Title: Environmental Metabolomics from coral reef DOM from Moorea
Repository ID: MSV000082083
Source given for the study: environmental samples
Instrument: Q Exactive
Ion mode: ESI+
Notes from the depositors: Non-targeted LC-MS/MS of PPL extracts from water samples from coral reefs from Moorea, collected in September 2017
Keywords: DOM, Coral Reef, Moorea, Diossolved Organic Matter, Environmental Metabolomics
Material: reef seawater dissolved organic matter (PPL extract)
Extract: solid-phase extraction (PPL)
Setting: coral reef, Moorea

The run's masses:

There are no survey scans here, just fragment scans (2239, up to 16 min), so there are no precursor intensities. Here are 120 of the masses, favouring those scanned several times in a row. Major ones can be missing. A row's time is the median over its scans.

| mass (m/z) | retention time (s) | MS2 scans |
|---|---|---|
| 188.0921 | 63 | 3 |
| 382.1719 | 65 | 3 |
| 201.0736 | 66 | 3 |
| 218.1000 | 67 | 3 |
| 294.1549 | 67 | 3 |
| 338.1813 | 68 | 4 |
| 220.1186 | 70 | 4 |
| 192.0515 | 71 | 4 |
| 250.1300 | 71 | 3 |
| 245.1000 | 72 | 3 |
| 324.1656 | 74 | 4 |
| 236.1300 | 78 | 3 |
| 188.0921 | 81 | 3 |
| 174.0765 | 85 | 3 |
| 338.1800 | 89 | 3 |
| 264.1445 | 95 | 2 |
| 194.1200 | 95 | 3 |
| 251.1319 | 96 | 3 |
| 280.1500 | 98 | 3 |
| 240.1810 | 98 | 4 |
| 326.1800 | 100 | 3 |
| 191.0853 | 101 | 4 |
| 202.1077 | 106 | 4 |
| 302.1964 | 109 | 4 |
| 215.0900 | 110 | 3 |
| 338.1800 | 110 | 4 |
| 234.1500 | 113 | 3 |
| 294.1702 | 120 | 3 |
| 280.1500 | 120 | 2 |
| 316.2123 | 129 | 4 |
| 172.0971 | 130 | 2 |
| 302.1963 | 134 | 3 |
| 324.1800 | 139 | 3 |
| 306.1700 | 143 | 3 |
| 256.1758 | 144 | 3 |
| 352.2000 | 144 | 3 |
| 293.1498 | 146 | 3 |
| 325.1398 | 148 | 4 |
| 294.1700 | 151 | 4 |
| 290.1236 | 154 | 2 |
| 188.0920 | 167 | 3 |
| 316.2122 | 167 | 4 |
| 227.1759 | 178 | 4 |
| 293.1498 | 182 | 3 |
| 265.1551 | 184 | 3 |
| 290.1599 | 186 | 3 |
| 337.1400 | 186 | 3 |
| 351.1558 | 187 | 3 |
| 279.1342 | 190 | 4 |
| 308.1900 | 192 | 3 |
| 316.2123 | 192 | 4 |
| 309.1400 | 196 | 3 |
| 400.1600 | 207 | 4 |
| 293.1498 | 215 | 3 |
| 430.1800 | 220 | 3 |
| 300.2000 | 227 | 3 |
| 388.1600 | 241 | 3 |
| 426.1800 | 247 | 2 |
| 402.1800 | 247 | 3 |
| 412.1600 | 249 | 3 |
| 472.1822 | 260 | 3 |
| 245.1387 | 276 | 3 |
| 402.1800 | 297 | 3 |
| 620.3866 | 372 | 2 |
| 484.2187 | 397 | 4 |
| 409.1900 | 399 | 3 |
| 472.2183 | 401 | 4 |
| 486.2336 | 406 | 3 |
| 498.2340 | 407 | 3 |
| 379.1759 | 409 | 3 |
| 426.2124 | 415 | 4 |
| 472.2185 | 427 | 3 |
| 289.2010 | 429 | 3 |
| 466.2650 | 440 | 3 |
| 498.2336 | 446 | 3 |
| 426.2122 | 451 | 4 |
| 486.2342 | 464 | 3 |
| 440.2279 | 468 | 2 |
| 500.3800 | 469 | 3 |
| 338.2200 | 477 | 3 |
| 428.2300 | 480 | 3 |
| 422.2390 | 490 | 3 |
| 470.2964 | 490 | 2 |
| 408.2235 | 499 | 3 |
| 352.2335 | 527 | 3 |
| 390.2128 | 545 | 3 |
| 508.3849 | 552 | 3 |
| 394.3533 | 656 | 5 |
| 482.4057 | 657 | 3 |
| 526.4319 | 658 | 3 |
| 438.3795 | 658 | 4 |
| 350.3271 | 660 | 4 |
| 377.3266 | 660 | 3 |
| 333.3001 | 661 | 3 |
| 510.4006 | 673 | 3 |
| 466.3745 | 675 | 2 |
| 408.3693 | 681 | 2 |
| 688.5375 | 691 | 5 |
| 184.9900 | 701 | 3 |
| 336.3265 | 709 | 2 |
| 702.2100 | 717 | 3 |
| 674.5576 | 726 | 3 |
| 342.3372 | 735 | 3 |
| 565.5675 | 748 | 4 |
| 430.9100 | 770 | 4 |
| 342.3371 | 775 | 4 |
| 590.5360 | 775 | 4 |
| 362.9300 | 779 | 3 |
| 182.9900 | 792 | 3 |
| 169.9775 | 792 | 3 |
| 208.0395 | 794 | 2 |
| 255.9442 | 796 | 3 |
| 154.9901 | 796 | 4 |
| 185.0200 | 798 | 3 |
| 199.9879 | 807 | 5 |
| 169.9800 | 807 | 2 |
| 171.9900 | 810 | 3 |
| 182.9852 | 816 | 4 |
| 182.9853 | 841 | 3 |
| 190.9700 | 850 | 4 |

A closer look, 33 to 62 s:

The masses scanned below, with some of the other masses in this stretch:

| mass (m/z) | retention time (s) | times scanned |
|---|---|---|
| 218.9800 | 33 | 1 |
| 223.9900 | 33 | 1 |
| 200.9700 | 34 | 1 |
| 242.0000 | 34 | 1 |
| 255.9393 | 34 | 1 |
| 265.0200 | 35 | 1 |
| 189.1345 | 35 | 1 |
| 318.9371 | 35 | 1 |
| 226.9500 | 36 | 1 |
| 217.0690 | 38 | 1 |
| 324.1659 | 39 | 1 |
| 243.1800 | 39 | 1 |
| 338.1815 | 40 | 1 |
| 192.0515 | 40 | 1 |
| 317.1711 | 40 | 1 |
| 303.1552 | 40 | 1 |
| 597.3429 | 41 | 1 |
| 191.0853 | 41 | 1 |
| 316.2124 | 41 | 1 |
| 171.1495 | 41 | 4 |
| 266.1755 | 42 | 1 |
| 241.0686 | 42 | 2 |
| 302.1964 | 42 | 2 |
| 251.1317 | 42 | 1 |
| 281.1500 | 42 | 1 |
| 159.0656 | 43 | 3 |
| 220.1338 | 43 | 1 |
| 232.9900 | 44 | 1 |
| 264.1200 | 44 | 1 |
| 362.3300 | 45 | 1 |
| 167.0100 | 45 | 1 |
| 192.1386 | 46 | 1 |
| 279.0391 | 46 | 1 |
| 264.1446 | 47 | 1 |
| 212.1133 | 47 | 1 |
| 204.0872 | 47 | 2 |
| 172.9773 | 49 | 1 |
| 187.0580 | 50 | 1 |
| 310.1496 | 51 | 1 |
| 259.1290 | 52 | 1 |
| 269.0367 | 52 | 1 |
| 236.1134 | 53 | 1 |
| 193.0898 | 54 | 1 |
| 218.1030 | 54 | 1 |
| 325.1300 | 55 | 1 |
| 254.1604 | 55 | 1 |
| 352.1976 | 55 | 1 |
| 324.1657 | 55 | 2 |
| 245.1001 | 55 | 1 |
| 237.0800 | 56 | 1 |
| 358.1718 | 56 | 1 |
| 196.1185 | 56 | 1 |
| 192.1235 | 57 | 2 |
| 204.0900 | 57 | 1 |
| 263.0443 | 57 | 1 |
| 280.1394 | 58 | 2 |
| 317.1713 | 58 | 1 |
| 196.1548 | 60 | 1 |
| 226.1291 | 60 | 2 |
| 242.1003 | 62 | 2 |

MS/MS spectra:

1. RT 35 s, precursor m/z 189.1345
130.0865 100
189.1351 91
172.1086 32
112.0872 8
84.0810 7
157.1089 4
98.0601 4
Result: Likely formula C7H16N4O2 ([M+H]+, ion C7H17N4O2+). Likely class: Carboxylic acids and derivatives.
Peak assignments: 189.1351 = C7H17N4O2+ precursor | 172.1086 = C7H14N3O2+ | 157.1089 = C6H13N4O+ | 130.0865 = C6H12NO2+ | 112.0872 = C5H10N3+ | 84.0810 = C5H10N+
Possible structures for C7H16N4O2 [M+H]+ (probability): Arginine methyl ester, COC(=O)C(N)CCCN=C(N)N (0.29) | none of these (0.71)

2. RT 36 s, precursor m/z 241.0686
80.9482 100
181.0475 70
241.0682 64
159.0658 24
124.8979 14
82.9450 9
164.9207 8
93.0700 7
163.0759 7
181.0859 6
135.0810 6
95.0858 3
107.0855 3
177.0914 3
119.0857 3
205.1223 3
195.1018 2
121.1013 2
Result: The ion is C9H14NaO6+.

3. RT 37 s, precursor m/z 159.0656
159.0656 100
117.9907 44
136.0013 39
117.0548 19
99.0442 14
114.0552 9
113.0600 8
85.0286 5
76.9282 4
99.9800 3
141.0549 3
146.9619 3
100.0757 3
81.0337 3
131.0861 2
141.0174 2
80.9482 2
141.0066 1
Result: Likely formula C7H10O4 ([M+H]+, ion C7H11O4+).

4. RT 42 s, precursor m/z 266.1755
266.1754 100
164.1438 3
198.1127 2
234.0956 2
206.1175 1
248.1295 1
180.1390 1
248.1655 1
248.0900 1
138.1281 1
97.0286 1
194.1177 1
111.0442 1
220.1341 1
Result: The ion is C15H24NO3+.
Peak assignments: 266.1754 = C15H24NO3+ precursor | 248.1655 = C15H22NO2+ | 220.1341 = C13H18NO2+ | 206.1175 = C12H16NO2+ | 198.1127 = C10H16NO3+ | 194.1177 = C11H16NO2+ | 180.1390 = C11H18NO+ | 164.1438 = C11H18N+ | 138.1281 = C9H16N+ | 111.0442 = C6H7O2+ | 97.0286 = C5H5O2+

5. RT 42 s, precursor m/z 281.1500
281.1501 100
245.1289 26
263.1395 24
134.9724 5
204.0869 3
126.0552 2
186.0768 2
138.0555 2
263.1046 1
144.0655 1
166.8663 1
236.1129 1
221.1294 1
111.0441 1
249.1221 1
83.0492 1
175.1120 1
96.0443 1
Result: Ion formula probably C14H21N2O4+.
Peak assignments: 281.1501 = C14H21N2O4+ precursor | 263.1395 = C14H19N2O3+ | 245.1289 = C14H17N2O2+ | 186.0768 = C8H12NO4+ | 144.0655 = C6H10NO3+ | 138.0555 = C7H8NO2+ | 126.0552 = C6H8NO2+

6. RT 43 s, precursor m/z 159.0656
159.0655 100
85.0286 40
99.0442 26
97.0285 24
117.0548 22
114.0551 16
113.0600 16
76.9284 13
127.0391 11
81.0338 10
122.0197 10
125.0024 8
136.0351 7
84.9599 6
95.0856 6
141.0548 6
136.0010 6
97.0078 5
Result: Likely formula C7H10O4 ([M+H]+, ion C7H11O4+).
Peak assignments: 159.0655 = C7H11O4+ precursor | 141.0548 = C7H9O3+ | 127.0391 = C6H7O3+ | 117.0548 = C5H9O3+ | 113.0600 = C6H9O2+ | 99.0442 = C5H7O2+ | 97.0285 = C5H5O2+ | 85.0286 = C4H5O2+ | 81.0338 = C5H5O+

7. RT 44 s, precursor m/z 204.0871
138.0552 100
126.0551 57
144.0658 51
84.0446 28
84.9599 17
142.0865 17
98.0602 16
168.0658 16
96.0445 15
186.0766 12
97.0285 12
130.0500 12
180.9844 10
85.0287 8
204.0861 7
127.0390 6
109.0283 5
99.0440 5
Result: The ion is C8H14NO5+. Possibly formed in the source.
Peak assignments: 204.0861 = C8H14NO5+ precursor | 186.0766 = C8H12NO4+ | 168.0658 = C8H10NO3+ | 144.0658 = C6H10NO3+ | 142.0865 = C7H12NO2+ | 138.0552 = C7H8NO2+ | 130.0500 = C5H8NO3+ | 127.0390 = C6H7O3+ | 126.0551 = C6H8NO2+ | 109.0283 = C6H5O2+ | 99.0440 = C5H7O2+ | 98.0602 = C5H8NO+ | 97.0285 = C5H5O2+ | 96.0445 = C5H6NO+ | 85.0287 = C4H5O2+ | 84.0446 = C4H6NO+

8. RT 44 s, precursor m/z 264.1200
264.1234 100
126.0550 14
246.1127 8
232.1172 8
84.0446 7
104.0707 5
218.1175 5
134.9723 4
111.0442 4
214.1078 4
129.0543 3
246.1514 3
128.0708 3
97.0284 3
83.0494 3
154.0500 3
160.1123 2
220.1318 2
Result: Low-mass fragments fit 154.0500 C7H8NO3+, 128.0708 C6H10NO2+, 126.0550 C6H8NO2+, 111.0442 C6H7O2+, 104.0707 C4H10NO2+, 97.0284 C5H5O2+, 84.0446 C4H6NO+, 83.0494 C5H7O+. No confident formula. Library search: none.

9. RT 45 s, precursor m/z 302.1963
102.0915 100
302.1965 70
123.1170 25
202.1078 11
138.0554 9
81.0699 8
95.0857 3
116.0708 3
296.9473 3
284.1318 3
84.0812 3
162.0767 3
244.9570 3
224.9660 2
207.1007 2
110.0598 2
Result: [M+H]+ of C15H27NO5; a weak lead is CC1(C)CC(OC(=O)CCC(=O)O)CC(C)(C)N1CCO or something close to it.
Peak assignments: 302.1965 = C15H28NO5+ precursor | 202.1078 = C9H16NO4+ | 138.0554 = C7H8NO2+ | 123.1170 = C9H15+ | 102.0915 = C5H12NO+ | 81.0699 = C6H9+
Possible structures for C15H27NO5 [M+H]+ (probability): CC1(C)CC(OC(=O)CCC(=O)O)CC(C)(C)N1CCO (0.37) | CC1(C)CC(O)CC(C)(C)N1CCOC(=O)CCC(=O)O (0.05) | CCON1C(C)(C)CC(OC(=O)CCC(=O)O)CC1(C)C (0.04) | CC(O)N1C(C)(C)CC(OC(=O)CCC(=O)O)CC1(C)C (0.03) | none of these (0.51)

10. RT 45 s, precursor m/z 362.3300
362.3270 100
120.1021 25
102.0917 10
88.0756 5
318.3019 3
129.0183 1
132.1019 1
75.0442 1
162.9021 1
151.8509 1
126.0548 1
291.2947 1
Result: Low-mass fragments fit 120.1021 C5H14NO2+, 102.0917 C5H12NO+, 88.0756 C4H10NO+. No confident formula. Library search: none.

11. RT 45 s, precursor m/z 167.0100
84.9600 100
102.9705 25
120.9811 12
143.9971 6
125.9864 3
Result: Probably not a sample metabolite as such: calcium adduct ion, CaC3H8N2O2Na+.

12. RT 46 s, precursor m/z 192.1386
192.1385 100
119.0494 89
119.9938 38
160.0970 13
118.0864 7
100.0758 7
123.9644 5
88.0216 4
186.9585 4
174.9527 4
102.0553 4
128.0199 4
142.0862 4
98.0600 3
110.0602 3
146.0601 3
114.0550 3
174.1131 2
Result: The ion is C12H18NO+. This scan alone may not settle the call.
Peak assignments: 192.1385 = C12H18NO+ precursor | 119.0494 = C8H7O+ | 100.0758 = C5H10NO+

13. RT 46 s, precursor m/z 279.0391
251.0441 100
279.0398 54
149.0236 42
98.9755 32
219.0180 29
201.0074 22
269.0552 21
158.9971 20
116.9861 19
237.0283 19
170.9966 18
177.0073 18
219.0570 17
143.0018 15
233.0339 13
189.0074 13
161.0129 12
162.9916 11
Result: Probably not a sample metabolite as such: calcium adduct ion, CaC8H15O8+.

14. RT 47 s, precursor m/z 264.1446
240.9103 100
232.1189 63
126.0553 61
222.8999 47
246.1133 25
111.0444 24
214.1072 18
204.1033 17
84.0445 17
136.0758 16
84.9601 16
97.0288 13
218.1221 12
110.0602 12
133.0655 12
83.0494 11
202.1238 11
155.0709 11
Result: Likely formula C11H21NO6 ([M+H]+, ion C11H22NO6+). Likely class: Organooxygen compounds. This scan alone may not settle the call.
Peak assignments: 232.1189 = C10H18NO5+ | 214.1072 = C10H16NO4+ | 155.0709 = C8H11O3+ | 136.0758 = C8H10NO+ | 133.0655 = C9H9O+ | 126.0553 = C6H8NO2+ | 111.0444 = C6H7O2+ | 110.0602 = C6H8NO+ | 97.0288 = C5H5O2+ | 84.0445 = C4H6NO+ | 83.0494 = C5H7O+

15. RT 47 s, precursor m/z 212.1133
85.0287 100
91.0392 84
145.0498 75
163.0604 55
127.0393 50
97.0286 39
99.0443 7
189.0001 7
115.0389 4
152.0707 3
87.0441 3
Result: [M+NH4]+ of C7H14O6; a weak lead is Methyl beta-galactoside, COC1OC(CO)C(O)C(O)C1O or something close to it. Likely class: Organooxygen compounds.
Peak assignments: 163.0604 = C6H11O5+ | 145.0498 = C6H9O4+ | 127.0393 = C6H7O3+ | 115.0389 = C5H7O3+ | 99.0443 = C5H7O2+ | 97.0286 = C5H5O2+ | 91.0392 = C3H7O3+ | 85.0287 = C4H5O2+

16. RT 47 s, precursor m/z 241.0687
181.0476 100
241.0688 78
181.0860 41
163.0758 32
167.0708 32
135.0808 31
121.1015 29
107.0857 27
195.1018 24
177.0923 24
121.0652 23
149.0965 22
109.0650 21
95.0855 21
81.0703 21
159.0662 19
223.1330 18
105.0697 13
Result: [M+Na]+ of C9H14O6; a weak lead is triacetin, CC(=O)OCC(COC(C)=O)OC(C)=O or something close to it.
Peak assignments: 241.0688 = C9H14NaO6+ precursor | 181.0476 = C7H10NaO4+ | 167.0708 = C9H11O3+ | 159.0662 = C7H11O4+ | 121.0652 = C8H9O+ | 109.0650 = C7H9O+ | 105.0697 = C8H9+ | 95.0855 = C7H11+ | 81.0703 = C6H9+

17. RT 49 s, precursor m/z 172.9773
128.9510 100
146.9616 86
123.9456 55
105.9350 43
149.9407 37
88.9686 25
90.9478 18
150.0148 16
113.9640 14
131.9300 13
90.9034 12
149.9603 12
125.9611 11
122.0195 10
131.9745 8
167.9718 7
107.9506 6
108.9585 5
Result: Likely inorganic or metal-containing ion.

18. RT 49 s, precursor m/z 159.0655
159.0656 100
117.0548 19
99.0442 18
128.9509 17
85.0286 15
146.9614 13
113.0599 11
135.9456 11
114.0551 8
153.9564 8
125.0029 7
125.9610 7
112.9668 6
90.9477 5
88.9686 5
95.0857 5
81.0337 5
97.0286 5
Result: Likely formula C7H10O4 ([M+H]+, ion C7H11O4+).

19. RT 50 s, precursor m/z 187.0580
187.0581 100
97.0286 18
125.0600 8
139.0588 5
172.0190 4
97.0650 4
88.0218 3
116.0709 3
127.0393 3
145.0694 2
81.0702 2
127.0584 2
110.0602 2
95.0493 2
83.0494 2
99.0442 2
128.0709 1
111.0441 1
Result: Likely formula C6H12O5 ([M+Na]+, ion C6H12NaO5+).
Peak assignments: 187.0581 = C6H12NaO5+ precursor | 127.0393 = C6H7O3+ | 111.0441 = C6H7O2+ | 99.0442 = C5H7O2+ | 97.0286 = C5H5O2+ | 95.0493 = C6H7O+ | 83.0494 = C5H7O+

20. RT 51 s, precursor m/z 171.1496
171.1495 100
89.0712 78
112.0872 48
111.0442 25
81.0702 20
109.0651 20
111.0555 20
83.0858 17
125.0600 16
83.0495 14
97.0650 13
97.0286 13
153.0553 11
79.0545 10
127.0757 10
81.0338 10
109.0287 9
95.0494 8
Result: Ion formula probably C9H19N2O+.

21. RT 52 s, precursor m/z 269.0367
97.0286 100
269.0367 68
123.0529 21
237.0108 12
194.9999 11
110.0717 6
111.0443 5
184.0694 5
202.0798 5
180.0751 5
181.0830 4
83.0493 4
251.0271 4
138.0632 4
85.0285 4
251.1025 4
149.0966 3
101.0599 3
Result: Neutral losses: CH4O to 237.0108. Candidate ion formulas, none certain: C16H10ClO2+ 0.44. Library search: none.

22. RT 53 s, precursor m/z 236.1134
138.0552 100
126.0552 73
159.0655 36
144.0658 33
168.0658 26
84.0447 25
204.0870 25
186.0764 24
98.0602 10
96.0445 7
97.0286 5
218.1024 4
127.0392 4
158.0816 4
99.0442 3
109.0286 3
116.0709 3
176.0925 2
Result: [M+H]+ of C9H17NO6; probably Methyl 2-acetamido-2-deoxy-glucopyranoside, COC1OC(CO)C(O)C(O)C1NC(C)=O or a near isomer.
Peak assignments: 204.0870 = C8H14NO5+ | 186.0764 = C8H12NO4+ | 168.0658 = C8H10NO3+ | 159.0655 = C7H11O4+ | 144.0658 = C6H10NO3+ | 138.0552 = C7H8NO2+ | 126.0552 = C6H8NO2+ | 98.0602 = C5H8NO+ | 97.0286 = C5H5O2+ | 96.0445 = C5H6NO+ | 84.0447 = C4H6NO+

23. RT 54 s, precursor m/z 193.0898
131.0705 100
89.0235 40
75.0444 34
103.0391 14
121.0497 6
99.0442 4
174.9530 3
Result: Likely formula C8H17O3S ([M]+, ion C8H17O3S+).
Peak assignments: 131.0705 = C6H11O3+ | 103.0391 = C4H7O3+ | 99.0442 = C5H7O2+ | 89.0235 = C3H5O3+ | 75.0444 = C3H7O2+
Possible structures for C8H17O3S [M]+ (probability): COC(=O)C(O)CCC[S+](C)C (in silico) (0.12) | COC(=O)C(CC[S+](C)C)OC (in silico) (0.03) | none of these (0.85)

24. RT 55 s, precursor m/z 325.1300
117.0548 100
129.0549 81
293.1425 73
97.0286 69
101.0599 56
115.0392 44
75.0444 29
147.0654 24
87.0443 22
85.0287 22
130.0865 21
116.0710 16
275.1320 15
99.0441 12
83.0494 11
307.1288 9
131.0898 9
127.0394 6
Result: Low-mass fragments fit 147.0654 C6H11O4+, 130.0865 C6H12NO2+, 129.0549 C6H9O3+, 127.0394 C6H7O3+, 117.0548 C5H9O3+, 116.0710 C5H10NO2+, 115.0392 C5H7O3+, 101.0599 C5H9O2+, 99.0441 C5H7O2+, 97.0286 C5H5O2+, 87.0443 C4H7O2+, 85.0287 C4H5O2+, 83.0494 C5H7O+, 75.0444 C3H7O2+. No confident formula. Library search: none.

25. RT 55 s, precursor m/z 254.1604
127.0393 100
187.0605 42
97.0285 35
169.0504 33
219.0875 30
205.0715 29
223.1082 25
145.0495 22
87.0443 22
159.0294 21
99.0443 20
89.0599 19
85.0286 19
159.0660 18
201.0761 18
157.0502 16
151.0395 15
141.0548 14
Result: Low-mass fragments fit 89.0599 C4H9O2+. No confident formula. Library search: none.

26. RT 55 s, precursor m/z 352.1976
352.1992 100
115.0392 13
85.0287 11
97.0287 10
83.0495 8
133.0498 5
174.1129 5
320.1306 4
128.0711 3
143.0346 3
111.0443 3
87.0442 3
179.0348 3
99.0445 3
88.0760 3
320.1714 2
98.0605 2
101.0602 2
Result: Neutral losses: CH4O to 320.1714. Candidate ion formulas, none certain: C15H30NO8+ 0.80. Under C15H30NO8+: fragment formulas: 320.1714 C14H26NO7+, 179.0348 C9H7O4+, 174.1129 C8H16NO3+, 143.0346 C6H7O4+, 133.0498 C5H9O4+, 115.0392 C5H7O3+, 111.0443 C6H7O2+, 101.0602 C5H9O2+, 99.0445 C5H7O2+, 97.0287 C5H5O2+, 87.0442 C4H7O2+, 85.0287 C4H5O2+, 83.0495 C5H7O+. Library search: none.

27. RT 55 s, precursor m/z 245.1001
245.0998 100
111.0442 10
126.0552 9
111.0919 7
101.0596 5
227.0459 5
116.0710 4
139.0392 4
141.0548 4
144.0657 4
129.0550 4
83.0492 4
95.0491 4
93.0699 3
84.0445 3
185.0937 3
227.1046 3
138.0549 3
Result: Low-mass fragments fit 138.0549 C7H8NO2+, 126.0552 C6H8NO2+, 116.0710 C5H10NO2+, 111.0919 C6H11N2+, 101.0596 C5H9O2+, 95.0491 C6H7O+, 93.0699 C7H9+, 84.0445 C4H6NO+, 83.0492 C5H7O+. No confident formula. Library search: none.

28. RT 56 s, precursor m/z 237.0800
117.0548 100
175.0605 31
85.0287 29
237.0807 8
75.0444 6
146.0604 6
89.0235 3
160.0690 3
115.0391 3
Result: Low-mass fragments fit 117.0548 C5H9O3+, 85.0287 C4H5O2+, 75.0444 C3H7O2+. Candidate ion formulas, none certain: C9H17O5S+ 0.33. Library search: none.

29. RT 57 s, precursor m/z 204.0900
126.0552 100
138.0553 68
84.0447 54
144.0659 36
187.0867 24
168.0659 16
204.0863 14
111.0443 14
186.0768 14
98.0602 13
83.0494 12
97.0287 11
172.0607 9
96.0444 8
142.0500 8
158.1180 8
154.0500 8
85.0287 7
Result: Low-mass fragments fit 138.0553 C7H8NO2+, 98.0602 C5H8NO+, 96.0444 C5H6NO+, 84.0447 C4H6NO+, 83.0494 C5H7O+. No confident formula. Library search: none.

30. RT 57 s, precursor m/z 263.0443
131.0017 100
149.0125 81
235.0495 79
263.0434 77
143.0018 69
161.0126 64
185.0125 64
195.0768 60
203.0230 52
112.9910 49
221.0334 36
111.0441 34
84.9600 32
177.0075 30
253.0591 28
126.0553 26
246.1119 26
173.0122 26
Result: Likely metal adduct ion.

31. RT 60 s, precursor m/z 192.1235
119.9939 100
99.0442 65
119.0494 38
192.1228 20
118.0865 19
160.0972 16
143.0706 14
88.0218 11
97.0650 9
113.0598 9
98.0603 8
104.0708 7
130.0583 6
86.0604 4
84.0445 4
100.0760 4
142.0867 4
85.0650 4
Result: The ion is C8H18NO4+.

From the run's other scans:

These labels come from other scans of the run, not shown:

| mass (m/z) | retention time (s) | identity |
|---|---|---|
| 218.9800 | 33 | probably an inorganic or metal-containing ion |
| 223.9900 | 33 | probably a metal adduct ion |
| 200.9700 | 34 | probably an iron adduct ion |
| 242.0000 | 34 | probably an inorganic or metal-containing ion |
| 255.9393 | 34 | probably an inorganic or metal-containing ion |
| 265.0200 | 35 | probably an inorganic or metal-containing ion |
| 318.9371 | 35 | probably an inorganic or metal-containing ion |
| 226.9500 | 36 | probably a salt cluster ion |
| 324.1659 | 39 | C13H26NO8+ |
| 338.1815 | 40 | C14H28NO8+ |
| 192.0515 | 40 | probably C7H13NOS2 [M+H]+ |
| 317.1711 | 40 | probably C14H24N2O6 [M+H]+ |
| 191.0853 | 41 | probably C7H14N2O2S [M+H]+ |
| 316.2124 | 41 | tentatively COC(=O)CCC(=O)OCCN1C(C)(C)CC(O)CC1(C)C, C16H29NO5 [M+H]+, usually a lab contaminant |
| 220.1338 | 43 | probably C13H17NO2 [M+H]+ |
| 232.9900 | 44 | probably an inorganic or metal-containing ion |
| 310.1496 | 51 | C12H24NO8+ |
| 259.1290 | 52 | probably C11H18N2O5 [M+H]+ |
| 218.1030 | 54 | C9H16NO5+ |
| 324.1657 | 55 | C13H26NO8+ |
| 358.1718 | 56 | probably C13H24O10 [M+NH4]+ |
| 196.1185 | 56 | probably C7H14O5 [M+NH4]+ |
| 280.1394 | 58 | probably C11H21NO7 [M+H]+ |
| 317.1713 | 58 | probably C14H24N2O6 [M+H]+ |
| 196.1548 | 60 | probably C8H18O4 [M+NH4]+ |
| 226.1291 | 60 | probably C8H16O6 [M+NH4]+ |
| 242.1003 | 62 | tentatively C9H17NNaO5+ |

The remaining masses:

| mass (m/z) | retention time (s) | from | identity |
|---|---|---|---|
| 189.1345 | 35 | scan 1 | probably C7H16N4O2 [M+H]+ |
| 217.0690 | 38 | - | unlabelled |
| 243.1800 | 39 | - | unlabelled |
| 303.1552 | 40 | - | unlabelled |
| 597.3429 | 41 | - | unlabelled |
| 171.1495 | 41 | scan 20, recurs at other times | tentatively C9H19N2O+ (perhaps background, or a peak's tail) |
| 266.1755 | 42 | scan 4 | C15H24NO3+ |
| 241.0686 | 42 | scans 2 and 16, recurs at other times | tentatively triacetin or an isomer, C9H14O6 [M+Na]+ (perhaps background, or a peak's tail) |
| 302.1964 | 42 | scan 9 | tentatively CC1(C)CC(OC(=O)CCC(=O)O)CC(C)(C)N1CCO or an isomer, C15H27NO5 [M+H]+, usually a lab contaminant |
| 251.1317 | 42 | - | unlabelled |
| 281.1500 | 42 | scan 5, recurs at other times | tentatively C14H21N2O4+ (perhaps background, or a peak's tail) |
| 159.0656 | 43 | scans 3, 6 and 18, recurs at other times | probably C7H10O4 [M+H]+ (perhaps background, or a peak's tail) |
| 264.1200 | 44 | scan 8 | unlabelled |
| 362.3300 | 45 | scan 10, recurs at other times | unlabelled (perhaps background, or a peak's tail) |
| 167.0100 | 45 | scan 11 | probably a calcium adduct ion |
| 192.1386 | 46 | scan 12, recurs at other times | probably C12H18NO+ (perhaps background, or a peak's tail) |
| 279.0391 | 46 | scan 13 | probably a calcium adduct ion |
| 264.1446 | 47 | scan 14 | probably C11H21NO6 [M+H]+ |
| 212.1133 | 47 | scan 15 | tentatively Methyl beta-galactoside or an isomer, C7H14O6 [M+NH4]+ |
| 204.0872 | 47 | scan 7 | C8H14NO5+ |
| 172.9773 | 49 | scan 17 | probably an inorganic or metal-containing ion |
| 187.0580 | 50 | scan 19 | probably C6H12O5 [M+Na]+ |
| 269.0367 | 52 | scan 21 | unlabelled |
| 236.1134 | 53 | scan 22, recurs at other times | likely Methyl 2-acetamido-2-deoxy-glucopyranoside or an isomer, C9H17NO6 [M+H]+ (perhaps background, or a peak's tail) |
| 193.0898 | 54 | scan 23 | probably C8H17O3S [M]+ |
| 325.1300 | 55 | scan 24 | unlabelled |
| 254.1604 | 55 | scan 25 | unlabelled |
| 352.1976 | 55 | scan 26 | unlabelled |
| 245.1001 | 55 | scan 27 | unlabelled |
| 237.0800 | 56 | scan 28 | unlabelled |
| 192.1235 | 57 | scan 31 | probably C8H18NO4+ |
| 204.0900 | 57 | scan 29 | unlabelled |
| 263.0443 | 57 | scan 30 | probably a metal adduct ion |